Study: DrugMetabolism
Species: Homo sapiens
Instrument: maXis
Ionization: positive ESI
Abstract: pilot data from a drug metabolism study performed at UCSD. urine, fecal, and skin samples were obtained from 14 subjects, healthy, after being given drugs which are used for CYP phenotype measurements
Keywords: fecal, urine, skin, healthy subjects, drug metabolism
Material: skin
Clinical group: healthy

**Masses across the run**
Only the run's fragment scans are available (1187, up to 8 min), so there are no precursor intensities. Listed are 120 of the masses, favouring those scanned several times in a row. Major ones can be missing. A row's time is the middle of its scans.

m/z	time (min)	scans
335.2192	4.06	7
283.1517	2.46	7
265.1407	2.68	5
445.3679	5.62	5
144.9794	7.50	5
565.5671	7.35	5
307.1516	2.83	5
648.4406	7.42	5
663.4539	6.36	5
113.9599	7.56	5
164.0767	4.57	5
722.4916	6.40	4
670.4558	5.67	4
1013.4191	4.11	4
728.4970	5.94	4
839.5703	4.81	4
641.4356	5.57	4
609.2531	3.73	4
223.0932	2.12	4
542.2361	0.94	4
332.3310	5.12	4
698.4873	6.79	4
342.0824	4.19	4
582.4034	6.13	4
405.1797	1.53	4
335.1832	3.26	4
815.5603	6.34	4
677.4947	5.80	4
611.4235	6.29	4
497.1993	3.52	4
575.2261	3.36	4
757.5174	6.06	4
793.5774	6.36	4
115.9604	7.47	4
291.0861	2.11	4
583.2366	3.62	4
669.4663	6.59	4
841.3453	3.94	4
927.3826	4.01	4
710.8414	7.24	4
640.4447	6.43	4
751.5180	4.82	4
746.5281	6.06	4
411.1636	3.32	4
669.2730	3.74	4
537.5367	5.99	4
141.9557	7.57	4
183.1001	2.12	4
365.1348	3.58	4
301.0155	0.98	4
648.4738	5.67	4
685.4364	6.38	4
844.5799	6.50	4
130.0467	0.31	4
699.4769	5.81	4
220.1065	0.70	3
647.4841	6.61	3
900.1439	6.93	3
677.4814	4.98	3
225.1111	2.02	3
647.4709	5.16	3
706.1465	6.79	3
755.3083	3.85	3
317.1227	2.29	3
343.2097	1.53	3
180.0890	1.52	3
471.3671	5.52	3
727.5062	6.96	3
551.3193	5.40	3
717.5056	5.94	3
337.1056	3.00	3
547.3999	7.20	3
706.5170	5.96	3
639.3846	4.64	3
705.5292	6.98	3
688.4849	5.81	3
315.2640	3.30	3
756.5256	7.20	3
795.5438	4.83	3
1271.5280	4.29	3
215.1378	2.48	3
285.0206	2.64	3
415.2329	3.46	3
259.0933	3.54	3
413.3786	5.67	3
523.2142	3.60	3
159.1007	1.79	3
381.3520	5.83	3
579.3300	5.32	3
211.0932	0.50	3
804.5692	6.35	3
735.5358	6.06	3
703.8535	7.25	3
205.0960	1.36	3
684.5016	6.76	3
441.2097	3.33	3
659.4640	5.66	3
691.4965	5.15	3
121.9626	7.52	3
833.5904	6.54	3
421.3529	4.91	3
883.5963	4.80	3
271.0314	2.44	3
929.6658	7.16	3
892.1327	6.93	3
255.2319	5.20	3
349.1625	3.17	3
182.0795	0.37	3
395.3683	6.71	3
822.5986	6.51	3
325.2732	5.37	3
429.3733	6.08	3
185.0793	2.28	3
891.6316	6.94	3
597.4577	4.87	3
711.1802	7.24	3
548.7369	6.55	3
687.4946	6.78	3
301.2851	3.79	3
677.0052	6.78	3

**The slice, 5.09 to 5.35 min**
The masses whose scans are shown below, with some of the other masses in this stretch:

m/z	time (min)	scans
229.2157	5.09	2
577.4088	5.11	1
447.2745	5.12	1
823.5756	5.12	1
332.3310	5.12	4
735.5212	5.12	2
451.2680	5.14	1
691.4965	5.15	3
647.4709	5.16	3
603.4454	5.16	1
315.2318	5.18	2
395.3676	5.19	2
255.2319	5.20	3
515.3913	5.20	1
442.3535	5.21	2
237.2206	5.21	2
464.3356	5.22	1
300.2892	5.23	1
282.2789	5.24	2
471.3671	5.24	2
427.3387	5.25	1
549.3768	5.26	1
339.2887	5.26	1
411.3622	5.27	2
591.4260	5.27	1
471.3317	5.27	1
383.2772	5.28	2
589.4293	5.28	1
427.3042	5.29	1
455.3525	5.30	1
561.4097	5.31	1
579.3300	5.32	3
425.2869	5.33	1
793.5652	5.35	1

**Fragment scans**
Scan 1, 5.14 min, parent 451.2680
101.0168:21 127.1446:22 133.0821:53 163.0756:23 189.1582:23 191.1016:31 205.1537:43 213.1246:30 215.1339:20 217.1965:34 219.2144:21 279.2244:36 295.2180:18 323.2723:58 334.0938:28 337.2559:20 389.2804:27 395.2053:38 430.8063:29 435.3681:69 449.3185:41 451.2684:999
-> Best ion formula, uncertain: C23H40NaO7+. This ion alone may not settle the call.

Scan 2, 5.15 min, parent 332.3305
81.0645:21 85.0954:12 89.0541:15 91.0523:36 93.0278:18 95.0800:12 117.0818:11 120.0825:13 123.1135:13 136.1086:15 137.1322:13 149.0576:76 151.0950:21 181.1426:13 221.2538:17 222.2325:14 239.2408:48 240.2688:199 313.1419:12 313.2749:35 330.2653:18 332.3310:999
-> Tentatively Benzyl-dimethyl-tetradecylammonium, CCCCCCCCCCCCCC[N+](C)(C)Cc1ccccc1 or a related isomer (C23H42N, [M]+). Likely class: Benzene and substituted derivatives.
Peak assignments:
m/z 91.0523 C7H7+
m/z 137.1322 C10H17+
m/z 240.2688 C16H34N+ (C7H8 lost)
m/z 332.3310 precursor

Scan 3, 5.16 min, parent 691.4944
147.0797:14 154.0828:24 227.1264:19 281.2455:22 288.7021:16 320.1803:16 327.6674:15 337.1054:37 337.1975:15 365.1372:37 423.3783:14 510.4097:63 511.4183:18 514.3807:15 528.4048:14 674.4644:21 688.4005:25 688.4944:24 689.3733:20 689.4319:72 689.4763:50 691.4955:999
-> Mass differences fit NH3 to 674.4644.

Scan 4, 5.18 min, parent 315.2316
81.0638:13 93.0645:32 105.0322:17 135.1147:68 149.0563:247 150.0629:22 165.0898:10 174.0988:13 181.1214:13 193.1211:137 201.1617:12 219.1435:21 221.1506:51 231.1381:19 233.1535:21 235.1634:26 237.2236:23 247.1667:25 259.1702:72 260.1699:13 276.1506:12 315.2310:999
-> Likely formula C21H30O2 ([M+H]+, ion C21H31O2+).
Peak assignments:
m/z 105.0322 C7H5O+
m/z 135.1147 C10H15+
m/z 165.0898 C10H13O2+
m/z 181.1214 C11H17O2+
m/z 193.1211 C12H17O2+
m/z 201.1617 C15H21+
m/z 221.1506 C14H21O2+ (C7H10 lost)
m/z 231.1381 C15H19O2+ (C6H12 lost)
m/z 233.1535 C15H21O2+ (C6H10 lost)
m/z 247.1667 C16H23O2+ (C5H8 lost)
m/z 259.1702 C17H23O2+ (C4H8 lost)
m/z 315.2310 precursor
Chance of each structure for C21H30O2 [M+H]+:
delta9-Tetrahydrocannabinol, CCCCCc1cc(O)c2c(c1)OC(C)(C)C1CCC(C)=CC21: 13%
Cannabidiol, C=C(C)C1CCC(C)=CC1c1c(O)cc(CCCCC)cc1O: 9%
Isotetrahydrocannabinol, C=C(C)C1CCC2(C)CC1c1c(O)cc(CCCCC)cc1O2: 7%
Cannabichromene, CCCCCc1cc(O)c2c(c1)OC(C)(CCC=C(C)C)C=C2: 3%
not listed: 68%

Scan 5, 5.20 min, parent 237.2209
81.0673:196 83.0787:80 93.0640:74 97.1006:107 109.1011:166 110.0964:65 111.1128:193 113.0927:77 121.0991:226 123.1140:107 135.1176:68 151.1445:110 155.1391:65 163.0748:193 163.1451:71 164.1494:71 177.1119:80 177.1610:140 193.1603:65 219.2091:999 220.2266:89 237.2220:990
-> Likely formula C16H28O ([M+H]+, ion C16H29O+).
Peak assignments:
m/z 97.1006 C7H13+
m/z 109.1011 C8H13+
m/z 121.0991 C9H13+
m/z 135.1176 C10H15+
m/z 219.2091 C16H27+ (H2O lost)
m/z 237.2220 precursor

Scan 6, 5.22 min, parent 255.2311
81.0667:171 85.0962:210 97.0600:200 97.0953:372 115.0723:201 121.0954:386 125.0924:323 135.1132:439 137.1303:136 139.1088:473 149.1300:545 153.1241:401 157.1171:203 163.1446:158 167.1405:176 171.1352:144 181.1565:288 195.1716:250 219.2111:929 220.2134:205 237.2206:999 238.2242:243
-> Ion formula C16H31O2+; adduct and structure open. Much of the strong signal is not assigned to this ion.

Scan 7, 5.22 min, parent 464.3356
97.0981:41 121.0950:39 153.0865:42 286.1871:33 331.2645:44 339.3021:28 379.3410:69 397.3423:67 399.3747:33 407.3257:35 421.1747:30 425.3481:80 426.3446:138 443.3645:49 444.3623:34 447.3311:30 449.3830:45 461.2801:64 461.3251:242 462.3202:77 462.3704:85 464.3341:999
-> Ion formula C25H47NNaO5+; adduct and structure open. This ion alone may not settle the call.

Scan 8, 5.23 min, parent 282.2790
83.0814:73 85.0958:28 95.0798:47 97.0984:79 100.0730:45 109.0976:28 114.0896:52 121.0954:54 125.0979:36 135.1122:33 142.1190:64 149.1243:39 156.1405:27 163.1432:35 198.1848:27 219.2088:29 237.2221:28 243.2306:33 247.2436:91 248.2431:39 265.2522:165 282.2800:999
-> Probably FA 18:1 amide, C18H35NO, as [M+H]+.

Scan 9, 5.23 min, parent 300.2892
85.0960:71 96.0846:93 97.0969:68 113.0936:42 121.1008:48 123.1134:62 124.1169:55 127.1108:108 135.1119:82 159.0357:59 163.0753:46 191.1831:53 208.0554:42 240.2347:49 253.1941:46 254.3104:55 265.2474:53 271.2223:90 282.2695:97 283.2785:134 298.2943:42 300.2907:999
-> Best ion formula, uncertain: C18H38NO2+.

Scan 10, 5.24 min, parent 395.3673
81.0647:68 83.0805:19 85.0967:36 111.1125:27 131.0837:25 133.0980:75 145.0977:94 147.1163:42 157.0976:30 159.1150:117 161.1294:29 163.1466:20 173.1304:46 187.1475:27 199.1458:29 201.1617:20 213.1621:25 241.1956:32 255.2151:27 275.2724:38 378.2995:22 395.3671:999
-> Best ion formula, uncertain: C29H47+. Likely class: Steroids and steroid derivatives.
Peak assignments:
m/z 131.0837 C10H11+
m/z 147.1163 C11H15+
m/z 159.1150 C12H15+
m/z 163.1466 C12H19+
m/z 173.1304 C13H17+
m/z 187.1475 C14H19+
m/z 199.1458 C15H19+
m/z 201.1617 C15H21+
m/z 213.1621 C16H21+
m/z 241.1956 C18H25+
m/z 275.2724 C20H35+
m/z 395.3671 precursor
Chance of each structure:
Ikshusterol, CCC(CCC(C)C1CCC2C3C(O)C=C4CC(O)CCC4(C)C3CCC12C)C(C)C as [M+H-2H2O]+: 19%
Stigmast-4-ene-3,6-diol, CCC(CCC(C)C1CCC2C3CC(O)C4=CC(O)CCC4(C)C3CCC12C)C(C)C as [M+H-2H2O]+: 4%
CCC(CCC(C)C1CCC2C3C=CC4=CC=CCC4(C)C3CCC12C)C(C)C as [M+H]+: 4%
not listed: 73%

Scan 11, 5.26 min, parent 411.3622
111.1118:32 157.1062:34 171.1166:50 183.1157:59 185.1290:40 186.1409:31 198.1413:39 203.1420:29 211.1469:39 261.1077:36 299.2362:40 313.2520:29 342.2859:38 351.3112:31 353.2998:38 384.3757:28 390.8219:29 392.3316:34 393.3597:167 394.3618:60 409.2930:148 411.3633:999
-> Best ion formula, uncertain: C29H47O+. This scan alone may not settle the call.

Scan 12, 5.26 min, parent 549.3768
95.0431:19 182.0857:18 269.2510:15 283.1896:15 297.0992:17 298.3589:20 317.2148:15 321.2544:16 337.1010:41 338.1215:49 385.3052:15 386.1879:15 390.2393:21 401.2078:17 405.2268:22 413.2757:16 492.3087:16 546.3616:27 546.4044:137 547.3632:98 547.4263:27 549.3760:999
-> Best ion formula, uncertain: C32H53O7+. This scan alone may not settle the call.

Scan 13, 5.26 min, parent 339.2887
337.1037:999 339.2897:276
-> Best ion formula, uncertain: C21H39O3+. This ion alone may not settle the call. Much of the strong signal is not assigned to this ion.

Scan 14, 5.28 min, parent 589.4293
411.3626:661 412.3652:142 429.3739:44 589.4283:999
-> Best ion formula, uncertain: C30H62NaO9+. This ion alone may not settle the call.

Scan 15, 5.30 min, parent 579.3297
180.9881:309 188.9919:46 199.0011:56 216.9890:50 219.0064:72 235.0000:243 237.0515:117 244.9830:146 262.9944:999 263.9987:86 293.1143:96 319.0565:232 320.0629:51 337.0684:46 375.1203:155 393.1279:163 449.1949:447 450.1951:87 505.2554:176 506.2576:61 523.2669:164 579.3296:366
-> Best ion formula, uncertain: C28H52O10P+.
Peak assignments:
m/z 180.9881 C4H6O6P+
m/z 188.9919 C6H6O5P+
m/z 216.9890 C7H6O6P+
m/z 244.9830 C8H6O7P+
m/z 337.0684 C12H18O9P+
m/z 393.1279 C16H26O9P+
m/z 449.1949 C20H34O9P+
m/z 505.2554 C24H42O9P+ (C4H10O lost)
m/z 523.2669 C24H44O10P+ (C4H8 lost)
m/z 579.3296 precursor

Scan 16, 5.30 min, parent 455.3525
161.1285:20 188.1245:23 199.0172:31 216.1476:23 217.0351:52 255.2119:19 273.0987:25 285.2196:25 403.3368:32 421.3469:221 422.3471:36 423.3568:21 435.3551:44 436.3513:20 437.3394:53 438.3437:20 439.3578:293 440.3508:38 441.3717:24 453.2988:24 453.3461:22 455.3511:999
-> Best ion formula, uncertain: C30H47O3+.

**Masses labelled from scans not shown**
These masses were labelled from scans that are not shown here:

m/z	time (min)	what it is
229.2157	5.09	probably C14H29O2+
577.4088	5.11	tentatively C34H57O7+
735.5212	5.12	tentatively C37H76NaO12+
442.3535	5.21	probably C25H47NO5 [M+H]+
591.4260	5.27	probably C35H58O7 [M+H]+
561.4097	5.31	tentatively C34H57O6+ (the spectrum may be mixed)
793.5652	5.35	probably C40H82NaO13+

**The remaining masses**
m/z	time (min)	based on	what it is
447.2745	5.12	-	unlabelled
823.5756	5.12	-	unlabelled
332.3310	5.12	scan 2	tentatively Benzyl-dimethyl-tetradecylammonium or an isomer, C23H42N [M]+, usually a lab contaminant
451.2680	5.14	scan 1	tentatively C23H40NaO7+
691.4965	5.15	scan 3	unlabelled
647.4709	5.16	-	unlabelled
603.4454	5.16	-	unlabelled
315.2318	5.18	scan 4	probably C21H30O2 [M+H]+
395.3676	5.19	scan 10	tentatively C29H47+
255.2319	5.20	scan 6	probably C16H31O2+ (the spectrum may be mixed)
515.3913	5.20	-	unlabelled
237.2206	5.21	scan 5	probably C16H28O [M+H]+
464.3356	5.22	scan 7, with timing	probably [M+Na]+ of the molecule that gives 442.3535 (C25H47NO5)
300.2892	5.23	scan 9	tentatively C18H38NO2+
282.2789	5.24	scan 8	likely FA 18:1 amide, C18H35NO [M+H]+, usually a lab contaminant
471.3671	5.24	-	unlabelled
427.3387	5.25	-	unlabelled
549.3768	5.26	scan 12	tentatively C32H53O7+
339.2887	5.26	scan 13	tentatively C21H39O3+ (the spectrum may be mixed)
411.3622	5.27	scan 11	tentatively C29H47O+
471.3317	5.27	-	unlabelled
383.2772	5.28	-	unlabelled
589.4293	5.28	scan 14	tentatively C30H62NaO9+
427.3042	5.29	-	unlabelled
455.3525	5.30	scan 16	tentatively C30H47O3+
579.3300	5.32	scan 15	tentatively C28H52O10P+
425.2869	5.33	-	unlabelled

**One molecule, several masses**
- At 5.21 min, 2 masses probably come from one molecule, C25H47NO5: 442.3535 [M+H]+ and 464.3356 [M+Na]+.